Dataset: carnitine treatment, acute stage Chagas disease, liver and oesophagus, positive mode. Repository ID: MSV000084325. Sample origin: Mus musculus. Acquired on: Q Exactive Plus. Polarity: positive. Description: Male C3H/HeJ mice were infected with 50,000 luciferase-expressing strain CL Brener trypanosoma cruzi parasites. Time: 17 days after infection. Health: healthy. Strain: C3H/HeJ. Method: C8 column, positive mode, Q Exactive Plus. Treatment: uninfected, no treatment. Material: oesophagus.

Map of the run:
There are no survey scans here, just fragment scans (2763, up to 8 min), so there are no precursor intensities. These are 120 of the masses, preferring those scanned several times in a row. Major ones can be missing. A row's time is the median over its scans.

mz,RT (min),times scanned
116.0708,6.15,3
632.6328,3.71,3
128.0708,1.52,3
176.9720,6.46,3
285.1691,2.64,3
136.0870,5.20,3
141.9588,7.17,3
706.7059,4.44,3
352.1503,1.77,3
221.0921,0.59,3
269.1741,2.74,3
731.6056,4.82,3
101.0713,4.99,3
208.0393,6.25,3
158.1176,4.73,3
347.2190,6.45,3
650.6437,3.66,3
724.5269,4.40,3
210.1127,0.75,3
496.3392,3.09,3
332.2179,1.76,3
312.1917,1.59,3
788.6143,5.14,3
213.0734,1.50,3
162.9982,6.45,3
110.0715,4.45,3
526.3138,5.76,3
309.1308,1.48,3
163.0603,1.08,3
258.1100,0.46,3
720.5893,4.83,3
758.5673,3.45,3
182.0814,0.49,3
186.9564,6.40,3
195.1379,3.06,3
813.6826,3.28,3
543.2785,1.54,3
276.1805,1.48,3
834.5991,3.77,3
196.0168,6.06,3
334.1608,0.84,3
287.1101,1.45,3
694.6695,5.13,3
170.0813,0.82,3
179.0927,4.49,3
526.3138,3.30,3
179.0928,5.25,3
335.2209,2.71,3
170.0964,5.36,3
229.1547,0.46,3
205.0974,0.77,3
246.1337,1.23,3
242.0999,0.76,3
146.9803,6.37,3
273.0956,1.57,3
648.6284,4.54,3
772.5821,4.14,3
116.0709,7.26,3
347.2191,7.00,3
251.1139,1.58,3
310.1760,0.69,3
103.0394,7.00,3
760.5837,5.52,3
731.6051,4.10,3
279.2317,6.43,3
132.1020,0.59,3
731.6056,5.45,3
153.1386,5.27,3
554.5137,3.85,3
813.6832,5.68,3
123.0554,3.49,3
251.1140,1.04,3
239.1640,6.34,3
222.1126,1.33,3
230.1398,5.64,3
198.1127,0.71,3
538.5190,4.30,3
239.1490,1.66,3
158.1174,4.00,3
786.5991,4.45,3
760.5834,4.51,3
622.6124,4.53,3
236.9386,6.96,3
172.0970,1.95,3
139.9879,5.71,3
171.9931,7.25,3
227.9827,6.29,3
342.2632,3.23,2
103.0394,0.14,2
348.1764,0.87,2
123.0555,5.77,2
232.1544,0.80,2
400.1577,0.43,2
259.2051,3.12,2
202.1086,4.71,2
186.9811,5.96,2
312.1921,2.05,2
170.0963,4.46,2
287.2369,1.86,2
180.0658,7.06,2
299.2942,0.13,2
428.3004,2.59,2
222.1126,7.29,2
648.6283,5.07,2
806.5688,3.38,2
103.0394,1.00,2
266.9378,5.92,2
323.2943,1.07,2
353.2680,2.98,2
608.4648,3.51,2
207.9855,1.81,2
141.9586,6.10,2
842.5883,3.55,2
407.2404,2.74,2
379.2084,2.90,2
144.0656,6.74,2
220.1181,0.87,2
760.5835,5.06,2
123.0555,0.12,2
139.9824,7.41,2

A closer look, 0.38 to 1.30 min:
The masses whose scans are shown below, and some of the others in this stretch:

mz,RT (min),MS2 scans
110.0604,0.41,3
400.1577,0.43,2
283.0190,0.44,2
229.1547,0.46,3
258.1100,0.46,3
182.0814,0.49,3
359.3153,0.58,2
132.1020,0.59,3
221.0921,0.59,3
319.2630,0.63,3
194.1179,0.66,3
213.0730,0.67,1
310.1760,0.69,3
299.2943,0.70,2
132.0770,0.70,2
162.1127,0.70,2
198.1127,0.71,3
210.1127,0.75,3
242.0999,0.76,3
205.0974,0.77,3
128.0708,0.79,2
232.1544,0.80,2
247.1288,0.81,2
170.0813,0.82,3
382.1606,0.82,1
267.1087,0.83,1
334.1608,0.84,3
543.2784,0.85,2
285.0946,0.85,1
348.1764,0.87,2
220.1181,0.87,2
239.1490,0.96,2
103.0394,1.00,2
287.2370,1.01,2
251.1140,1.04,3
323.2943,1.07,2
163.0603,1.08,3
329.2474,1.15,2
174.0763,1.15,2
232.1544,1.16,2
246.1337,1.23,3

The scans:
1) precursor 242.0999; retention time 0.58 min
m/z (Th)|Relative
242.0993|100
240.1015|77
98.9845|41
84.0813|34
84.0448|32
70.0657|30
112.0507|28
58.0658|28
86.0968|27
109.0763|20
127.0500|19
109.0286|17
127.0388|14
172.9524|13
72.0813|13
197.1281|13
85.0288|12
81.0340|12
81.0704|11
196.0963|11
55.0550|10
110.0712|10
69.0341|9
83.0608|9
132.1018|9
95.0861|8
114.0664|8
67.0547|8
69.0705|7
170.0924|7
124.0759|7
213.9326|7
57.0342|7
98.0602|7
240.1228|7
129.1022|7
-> Ion formula probably C9H17NNaO5+. (p = 0.71).
Peak assignments:
- 242.0993: precursor
- 132.1018: C6H14NO2+
- 127.0388: C6H7O3+
- 124.0759: C7H10NO+
- 109.0286: C6H5O2+
- 98.0602: C5H8NO+
- 95.0861: C7H11+
- 86.0968: C5H12N+
- 85.0288: C4H5O2+
- 84.0813: C5H10N+
- 84.0448: C4H6NO+
- 81.0704: C6H9+
- 81.0340: C5H5O+
- 72.0813: C4H10N+
- 70.0657: C4H8N+
- 69.0705: C5H9+
- 69.0341: C4H5O+
- 67.0547: C5H7+
- 58.0658: C3H8N+
- 57.0342: C3H5O+
- 55.0550: C4H7+
Ranked candidates for C9H17NO5 [M+Na]+:
- pantothenic acid, CC(C)(CO)C(O)C(=O)NCCC(=O)O: 0.17
- not listed: 0.83

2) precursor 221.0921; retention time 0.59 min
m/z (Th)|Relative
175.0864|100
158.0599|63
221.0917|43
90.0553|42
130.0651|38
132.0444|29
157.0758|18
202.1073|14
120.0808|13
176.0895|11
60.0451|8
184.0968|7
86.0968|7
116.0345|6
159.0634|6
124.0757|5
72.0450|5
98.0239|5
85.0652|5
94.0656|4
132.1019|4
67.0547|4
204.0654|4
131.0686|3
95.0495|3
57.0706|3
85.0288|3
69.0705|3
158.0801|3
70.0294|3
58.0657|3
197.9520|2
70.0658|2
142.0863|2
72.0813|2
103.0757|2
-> Tentatively Oxindolylalanine, NC(CC1C(=O)Nc2ccccc21)C(=O)O (C11H12N2O3, [M+H]+). (p = 0.55).
Peak assignments:
- 221.0917: precursor
- 175.0864: C10H11N2O+ (CH2O2 lost)
- 158.0599: C10H8NO+ (CH5NO2 lost)
- 157.0758: C10H9N2+ (CH2O2 + H2O lost)
- 132.0444: C8H6NO+ (C3H7NO2 lost)
- 130.0651: C9H8N+ (C2H5NO3 lost)
- 124.0757: C7H10NO+ (C4H3NO2 lost)
- 120.0808: C8H10N+
- 116.0345: C4H6NO3+
- 98.0239: C4H4NO2+
- 94.0656: C6H8N+
- 90.0553: C3H8NO2+
- 85.0652: C5H9O+
- 72.0450: C3H6NO+
- 60.0451: C2H6NO+
Ranked candidates for C11H12N2O3 [M+H]+:
- Oxindolylalanine, NC(CC1C(=O)Nc2ccccc21)C(=O)O: 0.55
- 2-(3-amino-2-oxo-3,4-dihydro-1H-quinolin-4-yl)acetic acid, NC1C(=O)Nc2ccccc2C1CC(=O)O: 0.04
- 2-amino-3-(3-hydroxyindol-3-yl)propanoic acid, NC(CC1(O)C=Nc2ccccc21)C(=O)O: 0.04
- O=C(O)C1CC2(O)c3ccccc3NC2N1: 0.04
- not listed: 0.33

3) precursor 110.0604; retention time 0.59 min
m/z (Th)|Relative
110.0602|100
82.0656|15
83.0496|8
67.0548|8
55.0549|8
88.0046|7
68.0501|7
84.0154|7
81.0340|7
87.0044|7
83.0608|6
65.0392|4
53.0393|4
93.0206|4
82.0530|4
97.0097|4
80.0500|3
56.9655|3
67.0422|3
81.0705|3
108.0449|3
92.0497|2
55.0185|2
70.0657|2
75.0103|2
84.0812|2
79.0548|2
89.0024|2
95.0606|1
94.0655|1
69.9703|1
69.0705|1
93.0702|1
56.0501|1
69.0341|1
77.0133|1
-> Ion formula probably C6H8NO+. This scan alone may not settle the call. (p = 0.89).
Peak assignments:
- 110.0602: precursor
- 92.0497: C6H6N+ (H2O lost)
- 83.0496: C5H7O+ (HCN lost)
- 82.0656: C5H8N+ (CO lost)
- 81.0340: C5H5O+ (CH3N lost)
- 80.0500: C5H6N+ (CH2O lost)
- 69.0341: C4H5O+ (C2H3N lost)
- 68.0501: C4H6N+ (C2H2O lost)
- 67.0548: C5H7+ (HNCO lost)
- 65.0392: C5H5+ (CH3NO lost)
- 56.0501: C3H6N+ (C3H2O lost)
- 55.0549: C4H7+ (C2HNO lost)
- 55.0185: C3H3O+ (C3H5N lost)
- 53.0393: C4H5+ (C2H3NO lost)

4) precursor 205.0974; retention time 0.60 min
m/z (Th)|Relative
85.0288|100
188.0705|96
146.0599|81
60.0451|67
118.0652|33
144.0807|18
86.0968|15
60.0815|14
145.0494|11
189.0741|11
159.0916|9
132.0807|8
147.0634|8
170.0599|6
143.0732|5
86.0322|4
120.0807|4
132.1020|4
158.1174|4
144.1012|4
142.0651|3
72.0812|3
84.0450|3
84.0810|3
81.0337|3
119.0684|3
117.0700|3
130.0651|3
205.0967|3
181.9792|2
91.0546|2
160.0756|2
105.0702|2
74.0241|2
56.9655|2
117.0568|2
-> Likely Tryptophan, NC(Cc1c[nH]c2ccccc12)C(=O)O (C11H12N2O2, [M+H]+). (p = 0.80).
Peak assignments:
- 205.0967: precursor
- 188.0705: C11H10NO2+ (NH3 lost)
- 170.0599: C11H8NO+ (H2O + NH3 lost)
- 159.0916: C10H11N2+ tryptophan immonium
- 146.0599: C9H8NO+ (C2H5NO lost)
- 144.0807: C10H10N+ (CH3NO2 lost)
- 132.0807: C9H10N+ (C2H3NO2 lost)
- 120.0807: C8H10N+ (C3H3NO2 lost)
- 118.0652: C8H8N+ (C3H5NO2 lost)
- 85.0288: C4H5O2+
- 60.0451: C2H6NO+
Ranked candidates for C11H12N2O2 [M+H]+:
- Tryptophan, NC(Cc1c[nH]c2ccccc12)C(=O)O: 0.80
- not listed: 0.20

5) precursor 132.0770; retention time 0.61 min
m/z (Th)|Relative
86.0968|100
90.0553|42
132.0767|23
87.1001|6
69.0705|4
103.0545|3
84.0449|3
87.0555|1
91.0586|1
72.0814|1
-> Composition C4H10N3O2+; not identified further. Some main peaks are unassigned, so the spectrum may be mixed.

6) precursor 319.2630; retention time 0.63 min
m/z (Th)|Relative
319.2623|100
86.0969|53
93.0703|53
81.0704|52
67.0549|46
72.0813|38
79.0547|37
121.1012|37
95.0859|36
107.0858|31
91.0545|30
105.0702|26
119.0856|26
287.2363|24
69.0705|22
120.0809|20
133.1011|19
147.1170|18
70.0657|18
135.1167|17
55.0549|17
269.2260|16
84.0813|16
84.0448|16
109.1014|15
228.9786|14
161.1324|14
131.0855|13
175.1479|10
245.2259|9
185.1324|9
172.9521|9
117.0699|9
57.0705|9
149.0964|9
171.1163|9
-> Small ions: 161.1324 C12H17+, 149.0964 C10H13O+, 147.1170 C11H15+, 135.1167 C10H15+, 133.1011 C10H13+, 131.0855 C10H11+, 119.0856 C9H11+, 117.0699 C9H9+, 109.1014 C8H13+, 107.0858 C8H11+, 105.0702 C8H9+, 95.0859 C7H11+, 93.0703 C7H9+, 91.0545 C7H7+, 86.0969 C5H12N+, 84.0813 C5H10N+, 84.0448 C4H6NO+, 81.0704 C6H9+, 79.0547 C6H7+, 72.0813 C4H10N+, 70.0657 C4H8N+, 69.0705 C5H9+, 67.0549 C5H7+, 57.0705 C4H9+, 55.0549 C4H7+. Commonly read as 91.0545 (benzyl or tropylium), 86.0969 (leucine or isoleucine immonium), 84.0813 (lysine or pipecolate immonium), though other structures fit.

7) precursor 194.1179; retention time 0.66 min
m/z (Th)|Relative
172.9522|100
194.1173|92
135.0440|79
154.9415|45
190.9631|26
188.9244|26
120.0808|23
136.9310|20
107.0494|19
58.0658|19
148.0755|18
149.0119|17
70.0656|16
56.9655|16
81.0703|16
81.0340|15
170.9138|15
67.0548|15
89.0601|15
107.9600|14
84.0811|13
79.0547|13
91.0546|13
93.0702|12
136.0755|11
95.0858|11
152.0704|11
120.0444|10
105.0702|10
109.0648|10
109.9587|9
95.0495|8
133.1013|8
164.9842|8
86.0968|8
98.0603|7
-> Likely formula C11H15NO2 ([M+H]+, ion C11H16NO2+). (p = 0.81).
Peak assignments:
- 194.1173: precursor
- 152.0704: C8H10NO2+ (C3H6 lost)
- 148.0755: C9H10NO+ (C2H6O lost)
- 136.0755: C8H10NO+ (C3H6O lost)
- 135.0440: C8H7O2+ (C3H9N lost)
- 133.1013: C10H13+ (CH3NO2 lost)
- 120.0808: C8H10N+ (C3H6O2 lost)
- 120.0444: C7H6NO+ (C4H10O lost)
- 109.0648: C7H9O+ (C4H7NO lost)
- 107.0494: C7H7O+ (C4H9NO lost)
- 105.0702: C8H9+ (C3H7NO2 lost)
- 98.0603: C5H8NO+ (C6H8O lost)
- 95.0858: C7H11+ (C4H5NO2 lost)
- 95.0495: C6H7O+ (C5H9NO lost)
- 93.0702: C7H9+
- 91.0546: C7H7+
- 86.0968: C5H12N+
- 84.0811: C5H10N+
- 81.0703: C6H9+
- 81.0340: C5H5O+
- 79.0547: C6H7+
- 70.0656: C4H8N+
- 67.0548: C5H7+
- 58.0658: C3H8N+

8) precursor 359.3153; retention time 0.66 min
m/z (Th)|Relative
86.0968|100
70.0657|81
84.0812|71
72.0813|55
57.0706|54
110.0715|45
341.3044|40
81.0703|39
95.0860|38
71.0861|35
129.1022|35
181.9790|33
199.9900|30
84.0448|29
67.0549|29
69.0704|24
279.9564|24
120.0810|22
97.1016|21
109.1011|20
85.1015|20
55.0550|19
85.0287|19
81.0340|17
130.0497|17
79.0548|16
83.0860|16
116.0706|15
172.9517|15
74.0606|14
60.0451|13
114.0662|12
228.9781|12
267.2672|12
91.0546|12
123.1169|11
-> Small ions: 130.0497 C5H8NO3+, 123.1169 C9H15+, 120.0810 C8H10N+, 116.0706 C5H10NO2+, 114.0662 C4H8N3O+, 110.0715 C5H8N3+, 109.1011 C8H13+, 97.1016 C7H13+, 95.0860 C7H11+, 91.0546 C7H7+, 86.0968 C5H12N+, 85.1015 C6H13+, 85.0287 C4H5O2+, 84.0812 C5H10N+, 84.0448 C4H6NO+, 83.0860 C6H11+, 81.0703 C6H9+, 81.0340 C5H5O+, 79.0548 C6H7+, 74.0606 C3H8NO+, 72.0813 C4H10N+, 71.0861 C5H11+, 70.0657 C4H8N+, 69.0704 C5H9+, 67.0549 C5H7+, 60.0451 C2H6NO+, 57.0706 C4H9+, 55.0550 C4H7+. Commonly read as 120.0810 (phenylalanine immonium), 110.0715 (histidine immonium), 86.0968 (leucine or isoleucine immonium), though other structures fit.

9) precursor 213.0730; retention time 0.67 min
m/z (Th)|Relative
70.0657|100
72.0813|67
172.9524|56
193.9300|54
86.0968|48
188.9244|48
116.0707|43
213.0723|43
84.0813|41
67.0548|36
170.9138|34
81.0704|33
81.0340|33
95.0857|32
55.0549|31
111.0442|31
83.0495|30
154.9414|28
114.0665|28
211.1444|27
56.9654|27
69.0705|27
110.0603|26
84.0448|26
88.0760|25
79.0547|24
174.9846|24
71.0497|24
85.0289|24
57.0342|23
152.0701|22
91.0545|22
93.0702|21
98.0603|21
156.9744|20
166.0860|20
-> Small ions: 114.0665 C4H8N3O+, 85.0289 C4H5O2+, 83.0495 C5H7O+, 81.0704 C6H9+, 71.0497 C4H7O+, 69.0705 C5H9+, 67.0548 C5H7+, 57.0342 C3H5O+, 55.0549 C4H7+.

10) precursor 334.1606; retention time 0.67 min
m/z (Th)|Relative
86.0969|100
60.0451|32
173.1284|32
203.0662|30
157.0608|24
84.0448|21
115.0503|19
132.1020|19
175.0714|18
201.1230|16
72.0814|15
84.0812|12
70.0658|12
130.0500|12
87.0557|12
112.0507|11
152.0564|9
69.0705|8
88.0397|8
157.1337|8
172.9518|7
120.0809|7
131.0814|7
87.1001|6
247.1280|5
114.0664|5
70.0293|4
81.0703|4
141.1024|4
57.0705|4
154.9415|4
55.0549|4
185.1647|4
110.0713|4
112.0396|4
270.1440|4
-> Likely formula C13H23N3O7 ([M+H]+, ion C13H24N3O7+). (p = 0.97).
Peak assignments:
- 203.0662: C7H11N2O5+
- 201.1230: C9H17N2O3+
- 175.0714: C6H11N2O4+
- 173.1284: C8H17N2O2+
- 157.1337: C8H17N2O+
- 157.0608: C6H9N2O3+
- 152.0564: C4H10NO5+
- 141.1024: C7H13N2O+
- 132.1020: C6H14NO2+
- 131.0814: C5H11N2O2+
- 130.0500: C5H8NO3+
- 120.0809: C8H10N+
- 115.0503: C4H7N2O2+
- 114.0664: C4H8N3O+
- 112.0507: C4H6N3O+
- 88.0397: C3H6NO2+
- 87.0557: C3H7N2O+
- 86.0969: C5H12N+
- 84.0812: C5H10N+
- 84.0448: C4H6NO+
- 81.0703: C6H9+
- 72.0814: C4H10N+
- 70.0658: C4H8N+
- 70.0293: C3H4NO+
- 69.0705: C5H9+
- 60.0451: C2H6NO+
- 57.0705: C4H9+
Ranked candidates for C13H23N3O7 [M+H]+:
- Ser-Asp-Ile, CCC(C)C(NC(=O)C(CC(=O)O)NC(=O)C(N)CO)C(=O)O: 0.09
- Ser-Asp-Leu, CC(C)CC(NC(=O)C(CC(=O)O)NC(=O)C(N)CO)C(=O)O: 0.03
- not listed: 0.88

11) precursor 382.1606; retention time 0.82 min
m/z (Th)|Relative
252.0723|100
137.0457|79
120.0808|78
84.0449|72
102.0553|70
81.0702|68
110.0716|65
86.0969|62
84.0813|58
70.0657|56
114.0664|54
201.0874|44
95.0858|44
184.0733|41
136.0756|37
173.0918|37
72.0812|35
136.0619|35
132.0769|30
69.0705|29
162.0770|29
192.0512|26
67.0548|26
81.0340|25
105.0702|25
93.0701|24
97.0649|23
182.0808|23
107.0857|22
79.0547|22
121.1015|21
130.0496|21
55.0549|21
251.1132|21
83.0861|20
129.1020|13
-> Small ions: 173.0918 C7H13N2O3+, 130.0496 C5H8NO3+, 120.0808 C8H10N+, 114.0664 C4H8N3O+, 110.0716 C5H8N3+, 107.0857 C8H11+, 105.0702 C8H9+, 102.0553 C4H8NO2+, 97.0649 C6H9O+, 95.0858 C7H11+, 93.0701 C7H9+, 86.0969 C5H12N+, 84.0813 C5H10N+, 84.0449 C4H6NO+, 83.0861 C6H11+, 81.0702 C6H9+, 81.0340 C5H5O+, 79.0547 C6H7+, 72.0812 C4H10N+, 70.0657 C4H8N+, 69.0705 C5H9+, 67.0548 C5H7+, 55.0549 C4H7+. Commonly read as 120.0808 (phenylalanine immonium), 110.0716 (histidine immonium), 84.0813 (lysine or pipecolate immonium), though other structures fit.

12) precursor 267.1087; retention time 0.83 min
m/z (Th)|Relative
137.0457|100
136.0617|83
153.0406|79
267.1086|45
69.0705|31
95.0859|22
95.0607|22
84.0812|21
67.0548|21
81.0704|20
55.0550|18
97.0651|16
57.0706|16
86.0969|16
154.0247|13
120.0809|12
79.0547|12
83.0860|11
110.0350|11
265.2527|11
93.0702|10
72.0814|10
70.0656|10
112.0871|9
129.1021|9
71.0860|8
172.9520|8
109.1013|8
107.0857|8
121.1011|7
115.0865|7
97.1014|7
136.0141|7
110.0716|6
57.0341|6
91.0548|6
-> Likely formula C11H14N4O4 ([M+H]+, ion C11H15N4O4+). (p = 0.71).
Peak assignments:
- 267.1086: precursor
- 154.0247: C5H4N3O3+
- 153.0406: C5H5N4O2+
- 137.0457: C5H5N4O+
- 136.0617: C4H10NO4+
- 120.0809: C8H10N+
- 115.0865: C5H11N2O+
- 112.0871: C5H10N3+
- 110.0716: C5H8N3+
- 110.0350: C4H4N3O+
- 109.1013: C8H13+
- 107.0857: C8H11+
- 97.1014: C7H13+
- 97.0651: C6H9O+
- 95.0859: C7H11+
- 95.0607: C5H7N2+
- 93.0702: C7H9+
- 91.0548: C7H7+
- 86.0969: C5H12N+
- 84.0812: C5H10N+
- 83.0860: C6H11+
- 81.0704: C6H9+
- 79.0547: C6H7+
- 72.0814: C4H10N+
- 71.0860: C5H11+
- 70.0656: C4H8N+
- 69.0705: C5H9+
- 67.0548: C5H7+
- 57.0706: C4H9+
- 57.0341: C3H5O+
- 55.0550: C4H7+

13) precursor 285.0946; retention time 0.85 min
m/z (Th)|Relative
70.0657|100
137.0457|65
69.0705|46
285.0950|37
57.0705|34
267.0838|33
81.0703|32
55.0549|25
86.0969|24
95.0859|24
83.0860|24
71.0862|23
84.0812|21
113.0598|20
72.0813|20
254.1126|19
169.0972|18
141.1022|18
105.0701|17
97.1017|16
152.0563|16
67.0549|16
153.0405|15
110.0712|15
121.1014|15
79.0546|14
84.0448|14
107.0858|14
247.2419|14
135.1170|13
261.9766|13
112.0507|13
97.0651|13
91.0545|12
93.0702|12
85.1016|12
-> Small ions: 113.0598 C6H9O2+, 112.0507 C4H6N3O+, 110.0712 C5H8N3+, 107.0858 C8H11+, 105.0701 C8H9+, 97.1017 C7H13+, 97.0651 C6H9O+, 95.0859 C7H11+, 93.0702 C7H9+, 91.0545 C7H7+, 85.1016 C6H13+, 84.0812 C5H10N+, 84.0448 C4H6NO+, 83.0860 C6H11+, 81.0703 C6H9+, 79.0546 C6H7+, 72.0813 C4H10N+, 71.0862 C5H11+, 70.0657 C4H8N+, 69.0705 C5H9+, 67.0549 C5H7+, 57.0705 C4H9+, 55.0549 C4H7+. Commonly read as 110.0712 (histidine immonium), 84.0812 (lysine or pipecolate immonium), 70.0657 (proline immonium), though other structures fit. Ranked ion formulas (unconfirmed): C9H13N6O5+ 0.46.

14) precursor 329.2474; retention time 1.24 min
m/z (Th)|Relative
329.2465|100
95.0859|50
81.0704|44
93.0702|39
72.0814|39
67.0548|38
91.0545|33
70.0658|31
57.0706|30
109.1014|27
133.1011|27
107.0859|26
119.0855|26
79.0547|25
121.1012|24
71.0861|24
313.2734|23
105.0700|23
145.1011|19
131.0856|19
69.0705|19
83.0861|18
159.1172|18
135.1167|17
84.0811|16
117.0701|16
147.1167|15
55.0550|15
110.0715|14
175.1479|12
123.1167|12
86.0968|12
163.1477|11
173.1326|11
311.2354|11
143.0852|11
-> Small ions: 173.1326 C13H17+, 159.1172 C12H15+, 147.1167 C11H15+, 145.1011 C11H13+, 143.0852 C11H11+, 135.1167 C10H15+, 133.1011 C10H13+, 131.0856 C10H11+, 123.1167 C9H15+, 119.0855 C9H11+, 117.0701 C9H9+, 110.0715 C5H8N3+, 109.1014 C8H13+, 107.0859 C8H11+, 105.0700 C8H9+, 95.0859 C7H11+, 93.0702 C7H9+, 91.0545 C7H7+, 86.0968 C5H12N+, 84.0811 C5H10N+, 83.0861 C6H11+, 81.0704 C6H9+, 79.0547 C6H7+, 72.0814 C4H10N+, 71.0861 C5H11+, 70.0658 C4H8N+, 69.0705 C5H9+, 67.0548 C5H7+, 57.0706 C4H9+, 55.0550 C4H7+. Commonly read as 110.0715 (histidine immonium), 91.0545 (benzyl or tropylium), 86.0968 (leucine or isoleucine immonium), though other structures fit.

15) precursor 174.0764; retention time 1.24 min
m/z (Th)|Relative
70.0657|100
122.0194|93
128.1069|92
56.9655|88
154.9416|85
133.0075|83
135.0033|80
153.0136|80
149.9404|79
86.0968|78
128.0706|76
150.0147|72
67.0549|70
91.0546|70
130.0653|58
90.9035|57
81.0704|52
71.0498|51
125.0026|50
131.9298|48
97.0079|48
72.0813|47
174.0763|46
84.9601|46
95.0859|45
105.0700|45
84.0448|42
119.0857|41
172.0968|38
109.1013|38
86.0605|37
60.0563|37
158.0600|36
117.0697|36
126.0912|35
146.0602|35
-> Ion formula probably C7H12NO4+. This scan alone may not settle the call. Some main peaks are unassigned, so the spectrum may be mixed.

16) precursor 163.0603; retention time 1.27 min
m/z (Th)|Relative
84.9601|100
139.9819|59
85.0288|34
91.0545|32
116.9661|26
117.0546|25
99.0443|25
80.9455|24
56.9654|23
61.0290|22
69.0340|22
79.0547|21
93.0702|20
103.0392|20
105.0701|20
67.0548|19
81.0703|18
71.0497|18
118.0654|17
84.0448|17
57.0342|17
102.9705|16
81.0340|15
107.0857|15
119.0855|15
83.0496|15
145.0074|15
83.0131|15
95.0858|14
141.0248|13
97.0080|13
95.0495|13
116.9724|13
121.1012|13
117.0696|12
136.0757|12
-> Ion formula probably C6H11O5+. Some main peaks are unassigned, so the spectrum may be mixed.

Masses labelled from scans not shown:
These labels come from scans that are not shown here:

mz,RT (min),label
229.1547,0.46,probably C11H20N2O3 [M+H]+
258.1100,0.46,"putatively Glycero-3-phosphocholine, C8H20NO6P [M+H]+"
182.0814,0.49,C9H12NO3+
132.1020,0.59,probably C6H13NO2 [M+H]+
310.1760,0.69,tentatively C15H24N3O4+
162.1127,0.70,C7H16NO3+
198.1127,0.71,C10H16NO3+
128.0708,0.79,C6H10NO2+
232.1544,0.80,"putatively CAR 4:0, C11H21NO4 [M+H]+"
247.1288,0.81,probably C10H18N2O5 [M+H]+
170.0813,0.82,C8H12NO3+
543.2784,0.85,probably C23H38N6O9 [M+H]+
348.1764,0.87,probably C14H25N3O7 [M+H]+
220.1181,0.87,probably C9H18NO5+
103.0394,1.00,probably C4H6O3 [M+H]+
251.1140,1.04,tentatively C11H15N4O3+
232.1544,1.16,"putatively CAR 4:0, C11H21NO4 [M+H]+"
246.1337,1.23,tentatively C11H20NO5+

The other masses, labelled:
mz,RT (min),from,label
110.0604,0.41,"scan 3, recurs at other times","tentatively C6H8NO+ (perhaps background, or a peak's tail)"
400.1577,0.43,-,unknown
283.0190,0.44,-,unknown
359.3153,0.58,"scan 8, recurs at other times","unknown (perhaps background, or a peak's tail)"
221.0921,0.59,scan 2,"tentatively Oxindolylalanine, C11H12N2O3 [M+H]+"
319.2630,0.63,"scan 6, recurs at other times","unknown (perhaps background, or a peak's tail)"
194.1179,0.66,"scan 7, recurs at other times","probably C11H15NO2 [M+H]+ (perhaps background, or a peak's tail)"
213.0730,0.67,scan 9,unknown
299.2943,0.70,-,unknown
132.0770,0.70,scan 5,probably C4H10N3O2+ (the spectrum may be mixed)
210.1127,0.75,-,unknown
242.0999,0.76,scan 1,tentatively C9H17NNaO5+
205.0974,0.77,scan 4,"likely Tryptophan, C11H12N2O2 [M+H]+"
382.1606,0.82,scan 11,unknown
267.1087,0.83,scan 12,probably C11H14N4O4 [M+H]+
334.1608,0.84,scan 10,probably C13H23N3O7 [M+H]+
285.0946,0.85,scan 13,unknown
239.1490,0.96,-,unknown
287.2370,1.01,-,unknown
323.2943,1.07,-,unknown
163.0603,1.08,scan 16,tentatively C6H11O5+ (the spectrum may be mixed)
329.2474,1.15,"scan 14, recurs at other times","unknown (perhaps background, or a peak's tail)"
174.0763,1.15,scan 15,tentatively C7H12NO4+ (the spectrum may be mixed)